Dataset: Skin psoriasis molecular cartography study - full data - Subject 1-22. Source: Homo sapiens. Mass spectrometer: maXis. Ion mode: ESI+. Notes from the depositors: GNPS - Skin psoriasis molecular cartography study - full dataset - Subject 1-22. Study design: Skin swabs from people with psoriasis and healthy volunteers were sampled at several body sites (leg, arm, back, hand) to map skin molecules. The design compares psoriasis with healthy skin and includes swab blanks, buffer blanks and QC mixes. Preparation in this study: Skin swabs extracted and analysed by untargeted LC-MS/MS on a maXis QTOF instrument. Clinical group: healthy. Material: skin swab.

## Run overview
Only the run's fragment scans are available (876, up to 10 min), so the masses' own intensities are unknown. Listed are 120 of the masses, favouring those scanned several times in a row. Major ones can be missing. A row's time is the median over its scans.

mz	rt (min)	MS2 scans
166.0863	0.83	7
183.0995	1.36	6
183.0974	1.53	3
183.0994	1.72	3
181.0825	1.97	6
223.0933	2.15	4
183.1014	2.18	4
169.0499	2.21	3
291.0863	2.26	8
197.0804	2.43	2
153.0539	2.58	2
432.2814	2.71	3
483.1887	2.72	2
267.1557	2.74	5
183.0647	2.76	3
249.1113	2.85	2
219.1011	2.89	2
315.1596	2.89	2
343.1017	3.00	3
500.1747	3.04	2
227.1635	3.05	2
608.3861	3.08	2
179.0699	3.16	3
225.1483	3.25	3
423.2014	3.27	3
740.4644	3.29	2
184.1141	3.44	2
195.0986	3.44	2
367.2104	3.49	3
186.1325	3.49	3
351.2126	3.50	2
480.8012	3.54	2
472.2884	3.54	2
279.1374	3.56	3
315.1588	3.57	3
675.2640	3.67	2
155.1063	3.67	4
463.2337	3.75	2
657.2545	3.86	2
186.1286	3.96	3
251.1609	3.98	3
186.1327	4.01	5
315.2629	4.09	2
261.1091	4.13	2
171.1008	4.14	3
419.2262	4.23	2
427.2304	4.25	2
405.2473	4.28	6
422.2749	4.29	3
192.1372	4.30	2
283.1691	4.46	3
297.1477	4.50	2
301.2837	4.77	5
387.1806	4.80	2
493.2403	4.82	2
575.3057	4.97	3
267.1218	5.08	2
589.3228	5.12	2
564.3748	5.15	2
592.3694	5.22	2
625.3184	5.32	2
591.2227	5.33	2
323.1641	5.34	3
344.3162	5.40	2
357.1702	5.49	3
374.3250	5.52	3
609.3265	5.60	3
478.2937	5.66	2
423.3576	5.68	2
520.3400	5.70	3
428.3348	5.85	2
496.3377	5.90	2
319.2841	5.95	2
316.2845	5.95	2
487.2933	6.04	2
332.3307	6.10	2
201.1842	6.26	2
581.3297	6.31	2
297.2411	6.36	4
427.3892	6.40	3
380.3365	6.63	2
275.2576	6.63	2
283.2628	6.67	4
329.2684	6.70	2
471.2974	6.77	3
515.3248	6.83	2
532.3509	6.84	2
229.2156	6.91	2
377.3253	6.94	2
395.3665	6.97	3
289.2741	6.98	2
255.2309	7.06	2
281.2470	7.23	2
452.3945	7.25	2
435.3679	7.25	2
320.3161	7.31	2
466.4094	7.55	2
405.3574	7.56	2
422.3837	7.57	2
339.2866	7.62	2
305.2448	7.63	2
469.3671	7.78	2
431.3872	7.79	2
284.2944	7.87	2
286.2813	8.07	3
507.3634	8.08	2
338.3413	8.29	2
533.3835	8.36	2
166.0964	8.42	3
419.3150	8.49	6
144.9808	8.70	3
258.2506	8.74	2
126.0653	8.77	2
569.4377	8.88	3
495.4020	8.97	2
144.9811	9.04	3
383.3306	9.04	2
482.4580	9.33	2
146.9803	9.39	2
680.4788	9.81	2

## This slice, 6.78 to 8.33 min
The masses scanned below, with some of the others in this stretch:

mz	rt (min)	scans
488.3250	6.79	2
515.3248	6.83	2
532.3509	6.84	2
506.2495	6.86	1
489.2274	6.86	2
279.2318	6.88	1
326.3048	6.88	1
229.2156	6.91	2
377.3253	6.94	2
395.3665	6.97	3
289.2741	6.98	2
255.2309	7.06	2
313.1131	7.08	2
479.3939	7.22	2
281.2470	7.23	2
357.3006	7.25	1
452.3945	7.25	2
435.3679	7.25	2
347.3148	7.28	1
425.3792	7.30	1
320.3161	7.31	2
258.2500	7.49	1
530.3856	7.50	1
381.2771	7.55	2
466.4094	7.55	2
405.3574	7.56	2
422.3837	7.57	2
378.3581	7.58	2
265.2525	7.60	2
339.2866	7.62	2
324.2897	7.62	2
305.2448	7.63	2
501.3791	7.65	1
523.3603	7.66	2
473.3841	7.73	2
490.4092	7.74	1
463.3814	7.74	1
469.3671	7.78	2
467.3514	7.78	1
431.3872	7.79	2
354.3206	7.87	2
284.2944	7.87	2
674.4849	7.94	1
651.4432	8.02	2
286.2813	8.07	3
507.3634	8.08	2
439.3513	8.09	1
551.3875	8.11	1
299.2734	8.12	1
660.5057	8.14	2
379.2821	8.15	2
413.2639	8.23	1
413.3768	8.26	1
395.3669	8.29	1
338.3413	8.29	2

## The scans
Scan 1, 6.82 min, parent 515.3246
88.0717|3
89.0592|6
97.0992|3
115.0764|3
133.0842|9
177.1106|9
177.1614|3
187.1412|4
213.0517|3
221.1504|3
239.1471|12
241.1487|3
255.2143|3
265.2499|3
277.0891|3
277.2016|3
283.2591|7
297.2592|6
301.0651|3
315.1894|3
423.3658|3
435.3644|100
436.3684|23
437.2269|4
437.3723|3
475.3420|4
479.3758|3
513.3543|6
Tentative composition C24H51O9S+. A better scan would help confirm this.
Assigned peaks:
435.3644: C24H51O6+ (SO3 lost)
177.1106: C8H17O4+
89.0592: C4H9O2+
Structure candidates for C24H50O9S [M+H]+, most likely first:
CCCCCCCCCCCCCCOCCOCCOCCOCCOCCOS(=O)(=O)O, p=27%
CCCCCCCCCCOCCCOCCCOCCCOCCCOCCOS(=O)(=O)O, p=8%
other, p=65%

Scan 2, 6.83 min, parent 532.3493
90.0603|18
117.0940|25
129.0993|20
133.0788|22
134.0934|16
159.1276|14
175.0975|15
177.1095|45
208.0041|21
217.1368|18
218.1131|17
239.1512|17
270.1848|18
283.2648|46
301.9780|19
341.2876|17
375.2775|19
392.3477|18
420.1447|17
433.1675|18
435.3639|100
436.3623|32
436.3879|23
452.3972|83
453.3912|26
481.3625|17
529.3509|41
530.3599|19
Tentative composition C24H54NO9S+. A better scan would help confirm this.

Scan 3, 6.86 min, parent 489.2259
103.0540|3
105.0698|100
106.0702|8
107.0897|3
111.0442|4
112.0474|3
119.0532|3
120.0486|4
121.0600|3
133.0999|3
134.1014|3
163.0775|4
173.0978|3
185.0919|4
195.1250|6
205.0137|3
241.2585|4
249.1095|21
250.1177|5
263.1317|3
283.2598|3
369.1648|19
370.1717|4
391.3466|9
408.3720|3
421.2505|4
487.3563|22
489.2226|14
Tentative composition C30H33O6+. This ion alone may not settle the call.
Assigned peaks:
489.2226: C30H33O6+ (precursor)
369.1648: C29H21+
105.0698: C8H9+

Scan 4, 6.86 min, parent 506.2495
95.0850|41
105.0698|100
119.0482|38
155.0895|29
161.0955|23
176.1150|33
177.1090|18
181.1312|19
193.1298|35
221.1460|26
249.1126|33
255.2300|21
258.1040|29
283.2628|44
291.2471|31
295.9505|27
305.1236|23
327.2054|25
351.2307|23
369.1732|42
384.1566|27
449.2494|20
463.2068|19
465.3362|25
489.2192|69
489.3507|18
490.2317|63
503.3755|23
Tentative composition C30H36NO6+. A better scan would help confirm this.

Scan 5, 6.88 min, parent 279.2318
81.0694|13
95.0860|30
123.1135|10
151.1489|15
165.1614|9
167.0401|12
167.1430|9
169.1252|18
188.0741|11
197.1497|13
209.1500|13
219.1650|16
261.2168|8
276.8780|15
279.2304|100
Tentative composition C18H31O2+.

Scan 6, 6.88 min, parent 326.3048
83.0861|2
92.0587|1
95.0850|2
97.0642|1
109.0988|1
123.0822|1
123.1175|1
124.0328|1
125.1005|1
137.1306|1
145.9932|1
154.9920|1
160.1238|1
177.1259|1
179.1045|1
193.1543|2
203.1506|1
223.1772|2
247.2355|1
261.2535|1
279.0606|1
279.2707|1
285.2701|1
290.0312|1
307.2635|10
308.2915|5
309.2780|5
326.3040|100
The ion is C20H40NO2+.

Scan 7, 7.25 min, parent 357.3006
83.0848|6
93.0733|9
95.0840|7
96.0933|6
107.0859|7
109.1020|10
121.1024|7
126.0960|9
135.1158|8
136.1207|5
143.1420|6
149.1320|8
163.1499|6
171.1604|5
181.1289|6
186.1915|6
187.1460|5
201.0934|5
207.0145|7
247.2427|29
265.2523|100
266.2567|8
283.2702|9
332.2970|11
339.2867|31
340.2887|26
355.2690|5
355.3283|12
C21H41O4+; most likely C21H40O4 as [M+H]+. No structure assigned. Class: Glycerolipids.
Assigned peaks:
339.2867: C21H39O3+ (H2O lost)
265.2523: C18H33O+ (C3H8O3 lost)
247.2427: C18H31+
149.1320: C11H17+
143.1420: C9H19O+
135.1158: C10H15+
109.1020: C8H13+
107.0859: C8H11+
83.0848: C6H11+

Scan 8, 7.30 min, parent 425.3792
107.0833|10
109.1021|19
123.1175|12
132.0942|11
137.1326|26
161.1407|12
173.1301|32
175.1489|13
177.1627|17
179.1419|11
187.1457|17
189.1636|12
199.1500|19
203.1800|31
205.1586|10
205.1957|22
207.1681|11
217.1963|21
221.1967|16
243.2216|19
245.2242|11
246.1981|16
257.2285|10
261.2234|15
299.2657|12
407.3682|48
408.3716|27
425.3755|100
The ion is C30H49O+.
Assigned peaks:
425.3755: C30H49O+ (precursor)
408.3716: C30H48+•
407.3682: C30H47+ (H2O lost)
246.1981: C17H26O+•
217.1963: C16H25+
205.1957: C15H25+
205.1586: C14H21O+
203.1800: C15H23+
189.1636: C14H21+
179.1419: C12H19O+
177.1627: C13H21+
175.1489: C13H19+
137.1326: C10H17+
132.0942: C10H12+•
123.1175: C9H15+
109.1021: C8H13+
Structure candidates, most likely first:
Protopanaxadiol, CC(C)=CCCC(C)(O)C1CCC2(C)C1C(O)CC1C3(C)CCC(O)C(C)(C)C3CCC12C as [M+H-2H2O]+, p=24%
Glutinone, CC1(C)CCC2(C)CCC3(C)C4CC=C5C(CCC(=O)C5(C)C)C4(C)CCC3(C)C2C1 as [M+H]+, p=9%
CC1=CCCC2C1(C)CCC1C2(C=O)CCC2(C)C3CCC(C(C)C)C3(C)CCC12C as [M+H]+, p=6%
other, p=61%

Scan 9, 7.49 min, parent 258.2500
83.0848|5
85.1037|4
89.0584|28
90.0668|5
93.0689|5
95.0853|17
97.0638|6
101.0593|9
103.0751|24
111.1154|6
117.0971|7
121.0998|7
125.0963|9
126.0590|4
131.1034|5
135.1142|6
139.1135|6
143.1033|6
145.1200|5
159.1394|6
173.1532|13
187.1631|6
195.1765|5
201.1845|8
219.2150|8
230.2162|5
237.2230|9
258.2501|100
No formula scored well. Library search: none.

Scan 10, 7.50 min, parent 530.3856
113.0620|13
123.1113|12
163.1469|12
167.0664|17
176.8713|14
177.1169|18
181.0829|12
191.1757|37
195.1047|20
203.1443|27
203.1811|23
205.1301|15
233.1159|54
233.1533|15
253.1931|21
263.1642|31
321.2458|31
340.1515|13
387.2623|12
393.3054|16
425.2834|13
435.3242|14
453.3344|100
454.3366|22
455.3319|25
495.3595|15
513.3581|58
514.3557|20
Tentative composition C32H52NO5+.
Assigned peaks:
514.3557: C31H48NO5+ (CH4 lost)
513.3581: C32H49O5+ (NH3 lost)
453.3344: C30H45O3+ (C2H7NO2 lost)
435.3242: C30H43O2+
321.2458: C23H31N+•
263.1642: C16H23O3+
253.1931: C19H25+
233.1533: C15H21O2+
233.1159: C14H17O3+
203.1443: C14H19O+
195.1047: C14H13N+•
163.1469: C12H19+

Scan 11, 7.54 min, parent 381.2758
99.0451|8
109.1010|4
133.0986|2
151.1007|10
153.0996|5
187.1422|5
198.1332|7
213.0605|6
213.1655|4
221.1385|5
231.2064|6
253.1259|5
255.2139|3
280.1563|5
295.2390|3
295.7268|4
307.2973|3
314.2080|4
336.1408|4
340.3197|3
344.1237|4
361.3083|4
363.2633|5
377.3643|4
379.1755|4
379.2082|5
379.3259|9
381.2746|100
Neutral losses: H2O to 363.2633. Low-mass fragments fit 109.1010 C8H13+, 99.0451 C5H7O2+. No formula scored well. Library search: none.

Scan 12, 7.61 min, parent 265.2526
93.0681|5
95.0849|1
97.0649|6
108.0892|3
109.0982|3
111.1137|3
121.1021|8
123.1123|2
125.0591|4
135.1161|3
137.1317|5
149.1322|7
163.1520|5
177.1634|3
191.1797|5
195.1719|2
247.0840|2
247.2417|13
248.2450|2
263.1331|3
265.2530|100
The ion is C18H33O+.
Assigned peaks:
265.2530: C18H33O+ (precursor)
247.2417: C18H31+ (H2O lost)
191.1797: C14H23+ (C4H10O lost)
177.1634: C13H21+ (C5H12O lost)
149.1322: C11H17+
137.1317: C10H17+
135.1161: C10H15+
121.1021: C9H13+
97.0649: C6H9O+
95.0849: C7H11+

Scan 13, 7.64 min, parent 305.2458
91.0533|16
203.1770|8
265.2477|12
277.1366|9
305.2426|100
The ion is C18H34NaO2+. This ion alone may not settle the call.
Assigned peaks:
305.2426: C18H34NaO2+ (precursor)
91.0533: C7H7+

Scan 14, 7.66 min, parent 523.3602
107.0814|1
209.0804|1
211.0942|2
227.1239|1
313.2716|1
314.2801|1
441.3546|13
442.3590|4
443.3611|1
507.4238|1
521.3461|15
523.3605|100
The ion is C28H52NaO7+. A better scan would help confirm this.

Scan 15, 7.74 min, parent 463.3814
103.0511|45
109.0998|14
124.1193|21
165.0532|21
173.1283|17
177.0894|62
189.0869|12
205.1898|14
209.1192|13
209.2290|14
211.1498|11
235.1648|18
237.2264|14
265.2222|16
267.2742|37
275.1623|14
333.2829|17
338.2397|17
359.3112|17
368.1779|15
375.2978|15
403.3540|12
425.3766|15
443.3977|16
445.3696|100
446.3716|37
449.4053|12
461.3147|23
Tentative composition C29H51O4+. A better scan would help confirm this.

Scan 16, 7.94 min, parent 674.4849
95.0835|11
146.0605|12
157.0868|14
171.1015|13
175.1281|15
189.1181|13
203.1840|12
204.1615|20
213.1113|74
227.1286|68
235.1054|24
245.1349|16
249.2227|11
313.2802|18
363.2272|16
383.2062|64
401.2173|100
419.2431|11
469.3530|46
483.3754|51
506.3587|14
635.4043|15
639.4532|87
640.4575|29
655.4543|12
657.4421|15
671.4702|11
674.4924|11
The ion is C36H68NO10+. A better scan would help confirm this.

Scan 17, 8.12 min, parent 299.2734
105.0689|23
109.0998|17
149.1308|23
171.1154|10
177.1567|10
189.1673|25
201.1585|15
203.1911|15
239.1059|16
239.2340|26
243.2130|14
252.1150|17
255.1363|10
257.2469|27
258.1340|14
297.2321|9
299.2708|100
Tentative composition C22H35+. This ion alone may not settle the call.

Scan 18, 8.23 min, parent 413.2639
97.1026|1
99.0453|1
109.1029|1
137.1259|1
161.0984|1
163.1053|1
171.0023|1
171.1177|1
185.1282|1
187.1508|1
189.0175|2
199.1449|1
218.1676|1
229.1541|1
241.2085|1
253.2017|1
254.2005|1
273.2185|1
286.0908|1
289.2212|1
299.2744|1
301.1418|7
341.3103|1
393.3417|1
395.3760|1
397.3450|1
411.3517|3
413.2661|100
Tentatively Dioctyl Phthalate, CCCCCCCCOC(=O)c1ccccc1C(=O)OCCCCCCCC or a related isomer (C24H38O4, [M+Na]+).

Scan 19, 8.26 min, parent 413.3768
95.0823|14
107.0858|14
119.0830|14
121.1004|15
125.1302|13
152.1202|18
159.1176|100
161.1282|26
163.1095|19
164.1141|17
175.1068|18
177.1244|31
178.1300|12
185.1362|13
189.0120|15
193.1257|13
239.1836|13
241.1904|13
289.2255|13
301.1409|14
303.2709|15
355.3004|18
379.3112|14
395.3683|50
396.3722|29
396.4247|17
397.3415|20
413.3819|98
The ion is C29H49O+.

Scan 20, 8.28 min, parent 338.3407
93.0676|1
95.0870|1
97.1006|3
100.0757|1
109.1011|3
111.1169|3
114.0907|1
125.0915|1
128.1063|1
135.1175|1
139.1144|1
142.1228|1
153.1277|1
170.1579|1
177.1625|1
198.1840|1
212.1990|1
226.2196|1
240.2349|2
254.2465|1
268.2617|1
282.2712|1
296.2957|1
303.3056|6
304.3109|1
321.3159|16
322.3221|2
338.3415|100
The ion is C22H44NO+. Class: Fatty Acyls.
Assigned peaks:
338.3415: C22H44NO+ (precursor)
321.3159: C22H41O+ (NH3 lost)
303.3056: C22H39+ (H2O + NH3 lost)
296.2957: C19H38NO+ (C3H6 lost)
268.2617: C17H34NO+ (C5H10 lost)
254.2465: C16H32NO+ (C6H12 lost)
212.1990: C13H26NO+
198.1840: C12H24NO+
177.1625: C13H21+
153.1277: C10H17O+
142.1228: C8H16NO+
135.1175: C10H15+
128.1063: C7H14NO+
114.0907: C6H12NO+
111.1169: C8H15+
109.1011: C8H13+
100.0757: C5H10NO+
97.1006: C7H13+

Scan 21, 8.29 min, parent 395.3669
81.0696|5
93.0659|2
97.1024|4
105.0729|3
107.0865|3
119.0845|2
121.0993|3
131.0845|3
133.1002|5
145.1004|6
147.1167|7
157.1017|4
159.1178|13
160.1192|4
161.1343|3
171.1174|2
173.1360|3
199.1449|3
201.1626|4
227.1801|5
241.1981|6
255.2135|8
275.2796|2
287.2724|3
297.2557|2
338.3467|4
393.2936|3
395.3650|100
Tentative composition C29H47+.
Assigned peaks:
395.3650: C29H47+ (precursor)
297.2557: C22H33+ (C7H14 lost)
287.2724: C21H35+
227.1801: C17H23+
201.1626: C15H21+
171.1174: C13H15+
159.1178: C12H15+
157.1017: C12H13+
147.1167: C11H15+
145.1004: C11H13+
133.1002: C10H13+
131.0845: C10H11+
119.0845: C9H11+
107.0865: C8H11+
81.0696: C6H9+

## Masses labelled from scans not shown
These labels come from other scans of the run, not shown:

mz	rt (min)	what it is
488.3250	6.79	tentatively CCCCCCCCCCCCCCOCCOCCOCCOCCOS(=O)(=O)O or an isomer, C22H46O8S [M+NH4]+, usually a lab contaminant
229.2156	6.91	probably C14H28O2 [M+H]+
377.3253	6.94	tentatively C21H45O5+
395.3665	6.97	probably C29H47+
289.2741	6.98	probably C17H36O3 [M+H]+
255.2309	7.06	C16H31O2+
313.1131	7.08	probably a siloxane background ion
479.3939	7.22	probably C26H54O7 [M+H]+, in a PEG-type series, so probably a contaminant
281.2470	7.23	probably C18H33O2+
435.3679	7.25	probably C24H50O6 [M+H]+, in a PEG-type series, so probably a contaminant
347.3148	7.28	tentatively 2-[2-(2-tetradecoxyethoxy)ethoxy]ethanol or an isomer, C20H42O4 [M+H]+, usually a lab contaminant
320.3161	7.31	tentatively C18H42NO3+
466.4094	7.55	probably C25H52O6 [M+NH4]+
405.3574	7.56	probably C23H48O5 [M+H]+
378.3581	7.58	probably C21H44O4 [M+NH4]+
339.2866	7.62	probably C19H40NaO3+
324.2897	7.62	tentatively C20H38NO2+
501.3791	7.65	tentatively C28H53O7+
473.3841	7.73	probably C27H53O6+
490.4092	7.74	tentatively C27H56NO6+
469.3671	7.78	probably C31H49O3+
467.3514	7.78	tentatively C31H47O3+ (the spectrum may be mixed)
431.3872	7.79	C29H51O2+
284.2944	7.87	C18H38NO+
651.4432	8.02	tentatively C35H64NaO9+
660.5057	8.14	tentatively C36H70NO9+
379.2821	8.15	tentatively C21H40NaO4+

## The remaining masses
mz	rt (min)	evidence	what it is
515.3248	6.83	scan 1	tentatively C24H51O9S+
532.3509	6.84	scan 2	tentatively C24H54NO9S+
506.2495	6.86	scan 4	tentatively C30H36NO6+
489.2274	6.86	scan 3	tentatively C30H33O6+
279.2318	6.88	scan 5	tentatively C18H31O2+
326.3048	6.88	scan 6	probably C20H40NO2+
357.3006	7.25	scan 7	probably C21H40O4 [M+H]+
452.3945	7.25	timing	probably [M+NH4]+ of the molecule that gives 435.3679 (C24H50O6), in a PEG-type series, so probably a contaminant
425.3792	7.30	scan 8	C30H49O+
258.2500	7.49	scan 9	unknown
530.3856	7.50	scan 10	tentatively C32H52NO5+
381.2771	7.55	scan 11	unknown
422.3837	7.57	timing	probably [M+NH4]+ of the molecule that gives 405.3574 (C23H48O5)
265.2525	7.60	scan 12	C18H33O+
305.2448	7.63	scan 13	probably C18H34NaO2+
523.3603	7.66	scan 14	probably C28H52NaO7+
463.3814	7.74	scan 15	tentatively C29H51O4+
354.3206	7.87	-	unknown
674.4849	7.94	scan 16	probably C36H68NO10+
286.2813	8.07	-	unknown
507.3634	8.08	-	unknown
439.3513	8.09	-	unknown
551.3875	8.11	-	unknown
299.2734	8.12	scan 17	tentatively C22H35+
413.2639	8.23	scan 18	tentatively Dioctyl Phthalate or an isomer, C24H38O4 [M+Na]+, usually a lab contaminant
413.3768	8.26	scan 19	probably C29H49O+
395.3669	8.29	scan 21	tentatively C29H47+
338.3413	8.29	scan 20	C22H44NO+

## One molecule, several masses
- At 7.25 min, 2 masses probably come from one molecule, C24H50O6, in a PEG-type series, so probably a contaminant: 435.3679 [M+H]+ and 452.3945 [M+NH4]+.
- At 7.56 min, 2 masses probably come from one molecule, C23H48O5: 405.3574 [M+H]+ and 422.3837 [M+NH4]+.